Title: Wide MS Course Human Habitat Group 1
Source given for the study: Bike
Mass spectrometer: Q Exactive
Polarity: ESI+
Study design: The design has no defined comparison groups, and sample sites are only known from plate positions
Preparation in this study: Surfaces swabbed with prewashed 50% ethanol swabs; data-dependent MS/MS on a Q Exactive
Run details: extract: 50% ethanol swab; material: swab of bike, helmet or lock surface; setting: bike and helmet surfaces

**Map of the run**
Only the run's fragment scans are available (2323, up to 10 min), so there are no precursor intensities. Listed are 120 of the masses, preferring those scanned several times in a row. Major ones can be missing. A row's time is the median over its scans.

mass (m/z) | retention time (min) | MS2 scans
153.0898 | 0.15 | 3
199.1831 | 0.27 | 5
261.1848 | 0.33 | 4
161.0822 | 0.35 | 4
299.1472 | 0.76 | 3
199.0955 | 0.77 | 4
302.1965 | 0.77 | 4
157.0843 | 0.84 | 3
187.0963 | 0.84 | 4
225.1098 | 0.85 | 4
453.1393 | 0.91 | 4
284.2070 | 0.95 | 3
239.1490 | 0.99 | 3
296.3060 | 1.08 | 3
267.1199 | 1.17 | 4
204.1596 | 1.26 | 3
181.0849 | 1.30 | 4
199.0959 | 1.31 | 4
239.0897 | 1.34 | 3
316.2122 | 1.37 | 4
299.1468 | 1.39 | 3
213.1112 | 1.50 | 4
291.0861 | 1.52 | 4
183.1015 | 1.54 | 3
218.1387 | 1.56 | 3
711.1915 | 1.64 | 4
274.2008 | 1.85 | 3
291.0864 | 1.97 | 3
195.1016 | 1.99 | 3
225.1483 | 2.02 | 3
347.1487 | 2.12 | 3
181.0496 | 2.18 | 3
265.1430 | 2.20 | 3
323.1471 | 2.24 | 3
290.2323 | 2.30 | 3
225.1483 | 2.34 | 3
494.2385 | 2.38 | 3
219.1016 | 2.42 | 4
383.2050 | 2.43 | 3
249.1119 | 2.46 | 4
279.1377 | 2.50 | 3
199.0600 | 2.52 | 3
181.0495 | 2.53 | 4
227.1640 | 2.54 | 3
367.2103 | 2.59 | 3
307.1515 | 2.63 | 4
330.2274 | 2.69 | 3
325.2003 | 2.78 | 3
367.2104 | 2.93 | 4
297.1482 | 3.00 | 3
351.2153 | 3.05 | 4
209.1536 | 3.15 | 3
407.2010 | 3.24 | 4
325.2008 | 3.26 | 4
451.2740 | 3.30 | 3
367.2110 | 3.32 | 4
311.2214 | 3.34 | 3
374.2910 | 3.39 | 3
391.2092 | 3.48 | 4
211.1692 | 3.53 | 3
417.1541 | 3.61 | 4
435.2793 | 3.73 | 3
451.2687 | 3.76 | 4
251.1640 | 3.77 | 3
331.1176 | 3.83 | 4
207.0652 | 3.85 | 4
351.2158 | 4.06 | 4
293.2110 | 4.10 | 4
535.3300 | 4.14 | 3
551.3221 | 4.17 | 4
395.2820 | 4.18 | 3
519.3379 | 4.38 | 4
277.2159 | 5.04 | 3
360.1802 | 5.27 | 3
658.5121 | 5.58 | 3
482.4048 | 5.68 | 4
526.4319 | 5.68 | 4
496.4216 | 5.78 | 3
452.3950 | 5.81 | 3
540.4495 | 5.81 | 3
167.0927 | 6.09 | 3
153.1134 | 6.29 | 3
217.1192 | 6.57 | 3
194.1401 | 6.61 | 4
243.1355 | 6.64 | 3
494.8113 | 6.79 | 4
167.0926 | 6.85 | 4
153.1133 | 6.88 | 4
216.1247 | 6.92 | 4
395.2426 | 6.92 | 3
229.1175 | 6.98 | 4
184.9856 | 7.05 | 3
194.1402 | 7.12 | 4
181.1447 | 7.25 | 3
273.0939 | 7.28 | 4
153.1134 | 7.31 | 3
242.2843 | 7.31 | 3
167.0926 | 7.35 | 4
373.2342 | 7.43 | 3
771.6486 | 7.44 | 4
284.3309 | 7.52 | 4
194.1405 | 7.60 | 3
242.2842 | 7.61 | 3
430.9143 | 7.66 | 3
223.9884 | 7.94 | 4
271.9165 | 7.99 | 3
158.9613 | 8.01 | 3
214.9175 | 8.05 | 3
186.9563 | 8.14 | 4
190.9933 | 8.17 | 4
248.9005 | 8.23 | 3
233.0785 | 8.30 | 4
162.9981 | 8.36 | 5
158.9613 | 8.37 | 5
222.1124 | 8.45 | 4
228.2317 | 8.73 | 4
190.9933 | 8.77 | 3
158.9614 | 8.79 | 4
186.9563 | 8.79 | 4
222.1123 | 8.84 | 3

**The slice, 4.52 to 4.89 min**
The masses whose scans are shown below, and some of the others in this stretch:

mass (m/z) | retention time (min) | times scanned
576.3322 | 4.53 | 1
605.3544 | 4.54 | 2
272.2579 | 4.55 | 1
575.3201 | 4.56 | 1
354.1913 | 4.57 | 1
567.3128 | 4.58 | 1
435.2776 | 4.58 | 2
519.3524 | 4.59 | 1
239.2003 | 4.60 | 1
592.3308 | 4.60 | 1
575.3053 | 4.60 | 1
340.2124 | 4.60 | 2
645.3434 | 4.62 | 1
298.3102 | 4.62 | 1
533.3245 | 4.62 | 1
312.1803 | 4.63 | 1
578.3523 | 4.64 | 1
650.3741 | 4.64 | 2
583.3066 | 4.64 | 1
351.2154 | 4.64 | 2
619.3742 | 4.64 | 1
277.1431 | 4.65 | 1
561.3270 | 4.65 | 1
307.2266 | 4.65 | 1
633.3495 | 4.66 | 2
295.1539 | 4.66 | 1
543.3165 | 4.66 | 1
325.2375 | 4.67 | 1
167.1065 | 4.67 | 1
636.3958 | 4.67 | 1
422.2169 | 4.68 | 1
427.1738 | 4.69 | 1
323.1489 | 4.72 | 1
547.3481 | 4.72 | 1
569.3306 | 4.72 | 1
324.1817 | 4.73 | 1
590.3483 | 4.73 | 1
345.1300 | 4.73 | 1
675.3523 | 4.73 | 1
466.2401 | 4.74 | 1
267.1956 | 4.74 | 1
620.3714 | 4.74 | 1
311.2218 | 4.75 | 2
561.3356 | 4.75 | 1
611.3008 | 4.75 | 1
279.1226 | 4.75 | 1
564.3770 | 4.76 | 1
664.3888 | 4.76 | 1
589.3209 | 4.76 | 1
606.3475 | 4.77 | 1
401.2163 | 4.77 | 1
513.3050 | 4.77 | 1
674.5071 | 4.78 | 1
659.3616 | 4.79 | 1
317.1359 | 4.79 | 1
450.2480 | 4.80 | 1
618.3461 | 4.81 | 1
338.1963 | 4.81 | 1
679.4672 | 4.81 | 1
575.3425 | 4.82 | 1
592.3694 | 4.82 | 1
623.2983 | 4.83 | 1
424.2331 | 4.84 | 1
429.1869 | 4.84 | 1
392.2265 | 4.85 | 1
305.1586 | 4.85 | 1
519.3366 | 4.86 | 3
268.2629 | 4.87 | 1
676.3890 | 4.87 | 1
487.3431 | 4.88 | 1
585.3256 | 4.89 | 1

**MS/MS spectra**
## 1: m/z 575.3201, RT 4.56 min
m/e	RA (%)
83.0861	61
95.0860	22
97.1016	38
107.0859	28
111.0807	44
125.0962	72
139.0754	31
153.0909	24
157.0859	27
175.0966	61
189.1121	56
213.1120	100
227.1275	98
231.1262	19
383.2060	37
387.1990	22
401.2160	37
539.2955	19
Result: Formula candidates: C32H47O9+, score 0.87. If right, neutral C32H46O9, [M+H]+. Assuming C32H47O9+: fragment formulas: 401.2160 C20H33O8+, 383.2060 C20H31O7+, 227.1275 C12H19O4+, 213.1120 C11H17O4+, 189.1121 C9H17O4+, 175.0966 C8H15O4+, 157.0859 C8H13O3+, 153.0909 C9H13O2+, 139.0754 C8H11O2+, 111.0807 C7H11O+, 107.0859 C8H11+, 97.1016 C7H13+, 95.0860 C7H11+, 83.0861 C6H11+. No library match.

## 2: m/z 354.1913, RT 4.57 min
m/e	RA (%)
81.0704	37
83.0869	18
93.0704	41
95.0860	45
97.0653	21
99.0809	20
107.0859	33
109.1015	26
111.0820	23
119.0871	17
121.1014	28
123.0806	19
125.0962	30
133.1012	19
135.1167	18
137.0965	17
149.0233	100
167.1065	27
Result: Ion C18H28NO6+, likely [M+NH4]+ of C18H24O6; structure open.
Assigned peaks:
81.0704 C6H9+
93.0704 C7H9+
95.0860 C7H11+
97.0653 C6H9O+
99.0809 C6H11O+
107.0859 C8H11+
109.1015 C8H13+
133.1012 C10H13+
135.1167 C10H15+
137.0965 C9H13O+
149.0233 C8H5O3+
167.1065 C10H15O2+ loss of C8H13NO4

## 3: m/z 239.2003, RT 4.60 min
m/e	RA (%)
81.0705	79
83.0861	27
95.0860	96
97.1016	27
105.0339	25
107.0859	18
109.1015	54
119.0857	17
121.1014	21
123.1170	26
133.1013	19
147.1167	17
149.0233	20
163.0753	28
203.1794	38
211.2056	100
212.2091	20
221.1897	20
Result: Composition C15H27O2+; not identified further.
Assigned peaks:
81.0705 C6H9+ loss of C9H18O2
83.0861 C6H11+ loss of C9H16O2
95.0860 C7H11+ loss of C8H16O2
97.1016 C7H13+ loss of C8H14O2
107.0859 C8H11+ loss of C7H16O2
109.1015 C8H13+ loss of C7H14O2
119.0857 C9H11+
123.1170 C9H15+ loss of C6H12O2
203.1794 C15H23+ loss of 2 H2O
211.2056 C14H27O+ loss of CO
221.1897 C15H25O+ loss of H2O

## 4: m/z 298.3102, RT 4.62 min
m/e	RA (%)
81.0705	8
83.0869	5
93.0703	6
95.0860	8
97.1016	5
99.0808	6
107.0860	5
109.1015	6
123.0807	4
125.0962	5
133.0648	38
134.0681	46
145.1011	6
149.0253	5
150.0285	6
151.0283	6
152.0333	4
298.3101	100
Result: Best ion formula, uncertain: C19H40NO+. A better scan would help confirm this.

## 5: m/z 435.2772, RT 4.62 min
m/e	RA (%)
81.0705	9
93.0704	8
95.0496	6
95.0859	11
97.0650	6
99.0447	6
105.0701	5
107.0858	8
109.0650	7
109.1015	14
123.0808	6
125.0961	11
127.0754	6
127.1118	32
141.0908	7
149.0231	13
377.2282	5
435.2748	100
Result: Formula candidates: C22H43O6S+, score 0.75. If right, neutral C22H42O6S, [M+H]+. Assuming C22H43O6S+: assigned ions: 149.0231 C8H5O3+, 141.0908 C8H13O2+, 127.1118 C8H15O+, 127.0754 C7H11O2+, 109.1015 C8H13+, 109.0650 C7H9O+, 107.0858 C8H11+, 105.0701 C8H9+, 99.0447 C5H7O2+, 97.0650 C6H9O+, 95.0859 C7H11+, 95.0496 C6H7O+, 93.0704 C7H9+, 81.0705 C6H9+. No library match.

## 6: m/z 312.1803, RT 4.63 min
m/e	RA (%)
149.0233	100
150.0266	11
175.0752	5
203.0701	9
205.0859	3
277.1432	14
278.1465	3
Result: Ion C16H26NO5+, likely [M+NH4]+ of C16H22O5; structure open.
Assigned peaks:
149.0233 C8H5O3+
277.1432 C16H21O4+ loss of H2O + NH3

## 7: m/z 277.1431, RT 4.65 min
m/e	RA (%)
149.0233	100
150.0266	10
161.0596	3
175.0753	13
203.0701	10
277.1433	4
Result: Elutes with scan 6, and the two masses fit one molecule, C16H22O5, as [M+NH4]+ there and [M+H-H2O]+ here. That would make the ion C16H21O4+.
Assigned peaks:
149.0233 C8H5O3+ loss of C8H16O
175.0753 C11H11O2+ loss of C5H10O2
203.0701 C12H11O3+ loss of C4H10O
277.1433 C16H21O4+ precursor

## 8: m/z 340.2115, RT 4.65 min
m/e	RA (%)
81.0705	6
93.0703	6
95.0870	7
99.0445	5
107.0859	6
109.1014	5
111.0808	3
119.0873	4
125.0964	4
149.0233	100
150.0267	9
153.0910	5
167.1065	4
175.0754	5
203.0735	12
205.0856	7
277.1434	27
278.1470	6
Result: Ion C18H30NO5+, likely [M+NH4]+ of C18H26O5; structure open.
Assigned peaks:
81.0705 C6H9+
93.0703 C7H9+
99.0445 C5H7O2+
107.0859 C8H11+
109.1014 C8H13+
149.0233 C8H5O3+
153.0910 C9H13O2+ loss of C9H17NO3
175.0754 C11H11O2+
277.1434 C16H21O4+

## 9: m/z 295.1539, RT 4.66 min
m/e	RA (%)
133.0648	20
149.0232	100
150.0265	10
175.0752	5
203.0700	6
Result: Comes out with scan 6, and together they fit one molecule, C16H22O5, as [M+NH4]+ there and [M+H]+ here. The ion is then C16H23O5+.
Assigned peaks:
133.0648 C9H9O+ loss of C7H14O4
149.0232 C8H5O3+ loss of C8H18O2
175.0752 C11H11O2+ loss of C5H12O3

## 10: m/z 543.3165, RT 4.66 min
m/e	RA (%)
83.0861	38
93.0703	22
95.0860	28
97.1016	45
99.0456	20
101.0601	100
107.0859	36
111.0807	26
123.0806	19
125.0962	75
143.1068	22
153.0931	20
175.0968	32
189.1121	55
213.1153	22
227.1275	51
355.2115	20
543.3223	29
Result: Best ion formula, uncertain: C28H47O10+.
Assigned peaks:
83.0861 C6H11+
93.0703 C7H9+
95.0860 C7H11+
97.1016 C7H13+
101.0601 C5H9O2+
107.0859 C8H11+
111.0807 C7H11O+
143.1068 C8H15O2+
175.0968 C8H15O4+
189.1121 C9H17O4+
227.1275 C12H19O4+
355.2115 C19H31O6+ loss of C9H16O4
543.3223 C28H47O10+ precursor

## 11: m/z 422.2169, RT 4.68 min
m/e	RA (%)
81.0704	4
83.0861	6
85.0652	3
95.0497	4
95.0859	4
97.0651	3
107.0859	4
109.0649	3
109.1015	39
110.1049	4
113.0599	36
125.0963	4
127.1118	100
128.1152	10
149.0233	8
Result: Formula candidates: C22H32NO7+, score 0.68. Assuming C22H32NO7+: assigned product ions: 149.0233 C8H5O3+, 127.1118 C8H15O+, 113.0599 C6H9O2+, 109.1015 C8H13+, 95.0859 C7H11+, 83.0861 C6H11+. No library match.

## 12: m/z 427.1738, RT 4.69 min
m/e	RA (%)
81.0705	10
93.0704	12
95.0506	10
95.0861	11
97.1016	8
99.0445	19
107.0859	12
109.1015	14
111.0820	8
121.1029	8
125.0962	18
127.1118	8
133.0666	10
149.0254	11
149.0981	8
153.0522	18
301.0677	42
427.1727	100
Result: Fragments with one fitting formula: 127.1118 C8H15O+, 109.1015 C8H13+, 107.0859 C8H11+, 99.0445 C5H7O2+, 97.1016 C7H13+, 95.0861 C7H11+, 93.0704 C7H9+, 81.0705 C6H9+. No confident formula. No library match.

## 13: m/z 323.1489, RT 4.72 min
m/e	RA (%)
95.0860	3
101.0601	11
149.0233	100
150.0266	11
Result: Ion C17H23O6+, likely [M+H]+ of C17H22O6; structure open.
Assigned peaks:
101.0601 C5H9O2+
149.0233 C8H5O3+ loss of C9H18O3

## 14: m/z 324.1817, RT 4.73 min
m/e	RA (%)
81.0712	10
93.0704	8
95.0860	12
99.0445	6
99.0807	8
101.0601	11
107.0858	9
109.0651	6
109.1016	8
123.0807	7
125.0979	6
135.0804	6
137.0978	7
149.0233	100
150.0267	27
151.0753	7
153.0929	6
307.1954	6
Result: Fragments with one fitting formula: 109.1016 C8H13+, 109.0651 C7H9O+, 107.0858 C8H11+, 101.0601 C5H9O2+, 99.0807 C6H11O+, 99.0445 C5H7O2+, 95.0860 C7H11+, 93.0704 C7H9+. Formula candidates: C17H26NO5+, score 0.13. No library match.

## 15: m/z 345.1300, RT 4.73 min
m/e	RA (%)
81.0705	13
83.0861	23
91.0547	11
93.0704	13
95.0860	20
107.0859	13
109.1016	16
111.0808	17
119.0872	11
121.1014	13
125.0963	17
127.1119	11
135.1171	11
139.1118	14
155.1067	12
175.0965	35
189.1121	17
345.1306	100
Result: Comes out with scan 13, and the two masses fit one molecule, C17H22O6, as [M+H]+ there and [M+Na]+ here. So this ion is probably C17H22NaO6+.
Assigned peaks:
81.0705 C6H9+
83.0861 C6H11+
91.0547 C7H7+
93.0704 C7H9+
95.0860 C7H11+
107.0859 C8H11+
109.1016 C8H13+
111.0808 C7H11O+
127.1119 C8H15O+
135.1171 C10H15+
139.1118 C9H15O+
155.1067 C9H15O2+ loss of C8H7NaO4
175.0965 C8H15O4+ loss of C9H7NaO2
189.1121 C9H17O4+ loss of C8H5NaO2
345.1306 C17H22NaO6+ precursor

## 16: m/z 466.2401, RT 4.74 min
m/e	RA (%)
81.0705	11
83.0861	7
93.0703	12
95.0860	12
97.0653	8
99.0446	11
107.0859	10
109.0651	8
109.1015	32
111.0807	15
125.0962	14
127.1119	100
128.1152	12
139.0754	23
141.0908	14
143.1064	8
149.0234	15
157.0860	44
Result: Fragments with one fitting formula: 157.0860 C8H13O3+, 143.1064 C8H15O2+, 141.0908 C8H13O2+, 127.1119 C8H15O+, 111.0807 C7H11O+, 109.1015 C8H13+, 109.0651 C7H9O+, 107.0859 C8H11+, 99.0446 C5H7O2+, 97.0653 C6H9O+, 95.0860 C7H11+, 93.0703 C7H9+, 83.0861 C6H11+, 81.0705 C6H9+. No confident formula. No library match.

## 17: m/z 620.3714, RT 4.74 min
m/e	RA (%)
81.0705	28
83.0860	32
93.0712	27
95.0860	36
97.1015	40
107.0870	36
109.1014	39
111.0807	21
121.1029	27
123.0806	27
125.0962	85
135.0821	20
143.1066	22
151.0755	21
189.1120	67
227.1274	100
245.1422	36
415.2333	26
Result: Fragments with one fitting formula: 143.1066 C8H15O2+, 111.0807 C7H11O+, 109.1014 C8H13+, 97.1015 C7H13+, 95.0860 C7H11+, 83.0860 C6H11+, 81.0705 C6H9+. No confident formula. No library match.

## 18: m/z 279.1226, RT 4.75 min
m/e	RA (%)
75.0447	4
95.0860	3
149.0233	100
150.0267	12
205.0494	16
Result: Ion C15H19O5+, likely [M+H]+ of C15H18O5; structure open. Class: Benzene and substituted derivatives.
Assigned peaks:
75.0447 C3H7O2+
149.0233 C8H5O3+ loss of C7H14O2
205.0494 C11H9O4+ loss of C4H10O

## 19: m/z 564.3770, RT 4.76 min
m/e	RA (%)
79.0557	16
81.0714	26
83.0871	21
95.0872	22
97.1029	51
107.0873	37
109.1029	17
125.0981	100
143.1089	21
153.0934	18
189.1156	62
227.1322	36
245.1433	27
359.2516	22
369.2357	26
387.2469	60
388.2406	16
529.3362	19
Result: Best ion formula, uncertain: C28H54NO10+. A better scan would help confirm this. Much of the strong signal is not assigned to this ion.

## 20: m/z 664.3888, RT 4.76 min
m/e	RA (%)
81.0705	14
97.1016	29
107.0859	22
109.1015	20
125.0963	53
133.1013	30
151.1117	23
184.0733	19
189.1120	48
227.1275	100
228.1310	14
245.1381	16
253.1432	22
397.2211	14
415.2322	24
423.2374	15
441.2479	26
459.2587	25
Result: Ion C32H58NO13+, likely [M+NH4]+ of C32H54O13; structure open.
Assigned peaks:
81.0705 C6H9+
97.1016 C7H13+
107.0859 C8H11+
109.1015 C8H13+
133.1013 C10H13+
151.1117 C10H15O+
189.1120 C9H17O4+
227.1275 C12H19O4+
245.1381 C12H21O5+
253.1432 C14H21O4+
397.2211 C21H33O7+
415.2322 C21H35O8+
441.2479 C23H37O8+
459.2587 C23H39O9+

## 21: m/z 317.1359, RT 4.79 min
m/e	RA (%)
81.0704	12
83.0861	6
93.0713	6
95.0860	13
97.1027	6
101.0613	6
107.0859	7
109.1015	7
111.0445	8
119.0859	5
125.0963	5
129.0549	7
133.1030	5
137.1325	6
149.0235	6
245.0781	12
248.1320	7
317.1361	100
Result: Best ion formula, uncertain: C16H22NaO5+.

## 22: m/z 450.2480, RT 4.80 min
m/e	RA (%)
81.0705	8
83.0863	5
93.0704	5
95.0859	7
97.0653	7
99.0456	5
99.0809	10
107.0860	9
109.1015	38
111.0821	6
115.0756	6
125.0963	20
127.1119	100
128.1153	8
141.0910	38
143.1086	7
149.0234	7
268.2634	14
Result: Formula candidates: C24H36NO7+, score 0.68. Assuming C24H36NO7+: fragments: 149.0234 C8H5O3+, 141.0910 C8H13O2+, 127.1119 C8H15O+, 115.0756 C6H11O2+, 109.1015 C8H13+, 107.0860 C8H11+, 99.0809 C6H11O+, 97.0653 C6H9O+, 95.0859 C7H11+, 93.0704 C7H9+, 83.0863 C6H11+, 81.0705 C6H9+. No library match.

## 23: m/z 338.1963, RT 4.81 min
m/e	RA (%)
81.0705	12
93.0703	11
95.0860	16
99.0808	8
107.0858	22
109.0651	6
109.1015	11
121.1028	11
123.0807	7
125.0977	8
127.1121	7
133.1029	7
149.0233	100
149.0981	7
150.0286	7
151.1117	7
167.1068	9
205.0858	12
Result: Best ion formula, uncertain: C18H28NO5+. The call may need more than this one scan.
Assigned peaks:
81.0705 C6H9+
93.0703 C7H9+
95.0860 C7H11+
99.0808 C6H11O+
107.0858 C8H11+
109.0651 C7H9O+
109.1015 C8H13+
127.1121 C8H15O+
149.0233 C8H5O3+ loss of C10H23NO2
151.1117 C10H15O+ loss of C8H13NO4
167.1068 C10H15O2+ loss of C8H13NO3
205.0858 C12H13O3+ loss of C6H15NO2

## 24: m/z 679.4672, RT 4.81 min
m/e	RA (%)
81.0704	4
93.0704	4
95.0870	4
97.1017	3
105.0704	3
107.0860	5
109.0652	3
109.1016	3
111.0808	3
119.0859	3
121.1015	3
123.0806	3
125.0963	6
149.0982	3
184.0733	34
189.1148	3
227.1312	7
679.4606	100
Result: Fragments with one fitting formula: 119.0859 C9H11+, 111.0808 C7H11O+, 109.1016 C8H13+, 109.0652 C7H9O+, 107.0860 C8H11+, 105.0704 C8H9+, 97.1017 C7H13+, 93.0704 C7H9+, 81.0704 C6H9+. Formula candidates: C41H63N2O6+, score 0.13. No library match.

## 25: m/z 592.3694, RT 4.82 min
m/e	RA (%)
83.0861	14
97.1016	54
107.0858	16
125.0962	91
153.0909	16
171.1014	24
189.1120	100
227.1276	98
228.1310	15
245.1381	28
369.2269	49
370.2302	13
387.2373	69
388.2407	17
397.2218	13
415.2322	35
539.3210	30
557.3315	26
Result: Ion C29H54NO11+, likely [M+NH4]+ of C29H50O11; structure open.
Assigned peaks:
83.0861 C6H11+
97.1016 C7H13+
107.0858 C8H11+
153.0909 C9H13O2+
171.1014 C9H15O3+
189.1120 C9H17O4+
227.1276 C12H19O4+
245.1381 C12H21O5+
369.2269 C20H33O6+
387.2373 C20H35O7+
415.2322 C21H35O8+ loss of C8H19NO3
539.3210 C29H47O9+ loss of 2 H2O + NH3
557.3315 C29H49O10+ loss of H2O + NH3

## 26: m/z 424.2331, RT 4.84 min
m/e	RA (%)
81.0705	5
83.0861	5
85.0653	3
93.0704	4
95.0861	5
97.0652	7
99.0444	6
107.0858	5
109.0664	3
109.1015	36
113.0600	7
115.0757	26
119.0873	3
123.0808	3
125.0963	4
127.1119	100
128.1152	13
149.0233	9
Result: Best ion formula, uncertain: C22H34NO7+.
Assigned peaks:
81.0705 C6H9+
83.0861 C6H11+
93.0704 C7H9+
95.0861 C7H11+
97.0652 C6H9O+
99.0444 C5H7O2+
107.0858 C8H11+
109.1015 C8H13+
113.0600 C6H9O2+
115.0757 C6H11O2+
127.1119 C8H15O+
149.0233 C8H5O3+

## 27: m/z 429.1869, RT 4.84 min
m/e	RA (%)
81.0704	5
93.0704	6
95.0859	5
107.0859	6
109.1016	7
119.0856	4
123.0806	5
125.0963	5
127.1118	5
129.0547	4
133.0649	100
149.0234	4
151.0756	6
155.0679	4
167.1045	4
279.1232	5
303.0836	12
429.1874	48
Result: Formula candidates: C19H29N2O9+, score 0.56. Assuming C19H29N2O9+: fragment formulas: 303.0836 C11H15N2O8+, 279.1232 C15H19O5+, 151.0756 C9H11O2+, 149.0234 C8H5O3+, 133.0649 C9H9O+, 129.0547 C6H9O3+, 127.1118 C8H15O+, 119.0856 C9H11+, 109.1016 C8H13+, 107.0859 C8H11+, 95.0859 C7H11+, 93.0704 C7H9+, 81.0704 C6H9+. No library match.

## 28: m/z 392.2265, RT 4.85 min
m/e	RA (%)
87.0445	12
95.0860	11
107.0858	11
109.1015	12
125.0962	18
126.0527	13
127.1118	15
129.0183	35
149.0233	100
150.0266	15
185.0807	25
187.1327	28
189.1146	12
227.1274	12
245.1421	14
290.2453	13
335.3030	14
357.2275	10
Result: Fragments with one fitting formula: 129.0183 C5H5O4+, 127.1118 C8H15O+, 109.1015 C8H13+, 107.0858 C8H11+, 95.0860 C7H11+, 87.0445 C4H7O2+. No confident formula. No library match.

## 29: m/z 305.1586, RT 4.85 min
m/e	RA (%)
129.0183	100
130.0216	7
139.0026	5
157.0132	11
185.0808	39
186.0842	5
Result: [M+H]+ of C14H24O7; a weak lead is 5-butoxy-3-butoxycarbonyl-3-hydroxy-5-oxopentanoic acid, CCCCOC(=O)CC(O)(CC(=O)O)C(=O)OCCCC or something close to it.
Ranked candidates for C14H24O7 [M+H]+:
5-butoxy-3-butoxycarbonyl-3-hydroxy-5-oxopentanoic acid, CCCCOC(=O)CC(O)(CC(=O)O)C(=O)OCCCC 36%
1,3-Dibutyl citrate, CCCCOC(=O)CC(O)(CC(=O)OCCCC)C(=O)O 22%
CCCCOC(=O)CC(O)(CC(=O)OCC)C(=O)OCC 3%
not listed 39%
Assigned peaks:
129.0183 C5H5O4+ loss of C9H20O3
157.0132 C6H5O5+
185.0808 C9H13O4+ loss of C5H12O3

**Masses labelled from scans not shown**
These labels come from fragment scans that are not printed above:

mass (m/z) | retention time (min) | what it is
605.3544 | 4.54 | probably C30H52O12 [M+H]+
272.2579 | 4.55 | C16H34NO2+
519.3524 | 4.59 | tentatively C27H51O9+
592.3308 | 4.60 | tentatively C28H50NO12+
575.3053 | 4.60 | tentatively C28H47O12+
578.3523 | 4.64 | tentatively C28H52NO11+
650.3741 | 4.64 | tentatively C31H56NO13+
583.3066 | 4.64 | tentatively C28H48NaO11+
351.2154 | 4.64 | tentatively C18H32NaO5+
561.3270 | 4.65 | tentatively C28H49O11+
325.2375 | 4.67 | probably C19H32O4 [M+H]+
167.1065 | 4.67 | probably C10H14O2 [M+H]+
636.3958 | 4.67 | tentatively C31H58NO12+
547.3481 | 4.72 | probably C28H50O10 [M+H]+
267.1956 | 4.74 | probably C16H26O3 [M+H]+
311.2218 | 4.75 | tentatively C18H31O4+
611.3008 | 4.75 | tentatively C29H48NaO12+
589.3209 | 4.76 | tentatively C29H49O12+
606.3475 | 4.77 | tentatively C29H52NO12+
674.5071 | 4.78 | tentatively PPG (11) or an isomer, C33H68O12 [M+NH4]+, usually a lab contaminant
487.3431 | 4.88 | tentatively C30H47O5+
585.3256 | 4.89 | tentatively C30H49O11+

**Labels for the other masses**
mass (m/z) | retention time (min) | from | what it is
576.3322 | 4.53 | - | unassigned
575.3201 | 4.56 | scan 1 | unassigned
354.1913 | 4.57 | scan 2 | probably C18H24O6 [M+NH4]+
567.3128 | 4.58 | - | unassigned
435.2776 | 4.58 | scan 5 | unassigned
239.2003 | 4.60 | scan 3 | C15H27O2+
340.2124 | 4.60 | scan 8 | probably C18H26O5 [M+NH4]+
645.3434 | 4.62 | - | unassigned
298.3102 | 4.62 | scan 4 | tentatively C19H40NO+
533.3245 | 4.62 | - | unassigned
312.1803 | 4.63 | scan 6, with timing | probably [M+NH4]+ of the molecule that gives 295.1539 (C16H22O5)
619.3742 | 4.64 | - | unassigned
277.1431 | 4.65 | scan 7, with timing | probably [M+H-H2O]+ of the molecule that gives 295.1539 (C16H22O5)
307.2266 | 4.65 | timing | probably [M+H-H2O]+ of the molecule that gives 325.2375 (C19H32O4)
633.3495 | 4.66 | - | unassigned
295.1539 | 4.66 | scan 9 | probably C16H22O5 [M+H]+
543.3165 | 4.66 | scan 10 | tentatively C28H47O10+
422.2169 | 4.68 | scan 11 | unassigned
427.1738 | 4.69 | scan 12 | unassigned
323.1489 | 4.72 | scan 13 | probably C17H22O6 [M+H]+
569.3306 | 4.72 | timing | probably [M+Na]+ of the molecule that gives 547.3481 (C28H50O10)
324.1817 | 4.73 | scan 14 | unassigned
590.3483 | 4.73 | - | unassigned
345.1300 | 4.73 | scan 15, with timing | probably [M+Na]+ of the molecule that gives 323.1489 (C17H22O6)
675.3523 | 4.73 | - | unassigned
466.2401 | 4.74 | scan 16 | unassigned
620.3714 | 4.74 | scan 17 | unassigned
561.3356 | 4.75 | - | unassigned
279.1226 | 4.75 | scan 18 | probably C15H18O5 [M+H]+
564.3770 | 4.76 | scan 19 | tentatively C28H54NO10+ (the spectrum may be mixed)
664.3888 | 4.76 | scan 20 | probably C32H54O13 [M+NH4]+
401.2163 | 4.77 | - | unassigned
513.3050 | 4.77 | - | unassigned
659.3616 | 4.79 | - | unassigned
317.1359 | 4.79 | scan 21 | tentatively C16H22NaO5+
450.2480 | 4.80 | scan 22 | unassigned
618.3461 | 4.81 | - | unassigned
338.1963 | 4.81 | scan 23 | tentatively C18H28NO5+
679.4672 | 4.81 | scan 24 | unassigned
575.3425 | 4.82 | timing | probably [M+H]+ of the molecule that gives 592.3694 (C29H50O11)
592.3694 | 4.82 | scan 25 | probably C29H50O11 [M+NH4]+
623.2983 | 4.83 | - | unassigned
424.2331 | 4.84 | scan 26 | tentatively C22H34NO7+
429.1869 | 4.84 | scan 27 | unassigned
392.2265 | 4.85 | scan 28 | unassigned
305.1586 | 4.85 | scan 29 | tentatively 5-butoxy-3-butoxycarbonyl-3-hydroxy-5-oxopentanoic acid or an isomer, C14H24O7 [M+H]+
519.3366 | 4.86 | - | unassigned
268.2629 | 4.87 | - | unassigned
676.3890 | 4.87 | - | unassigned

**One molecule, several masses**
- At 4.66 min, 3 masses probably come from one molecule, C16H22O5: 295.1539 [M+H]+, 312.1803 [M+NH4]+ and 277.1431 [M+H-H2O]+.
- At 4.67 min, 2 masses probably come from one molecule, C19H32O4: 325.2375 [M+H]+ and 307.2266 [M+H-H2O]+.
- At 4.72 min, 2 masses probably come from one molecule, C17H22O6: 323.1489 [M+H]+ and 345.1300 [M+Na]+.
- At 4.72 min, 2 masses probably come from one molecule, C28H50O10: 547.3481 [M+H]+ and 569.3306 [M+Na]+.
- At 4.82 min, 2 masses probably come from one molecule, C29H50O11: 592.3694 [M+NH4]+ and 575.3425 [M+H]+.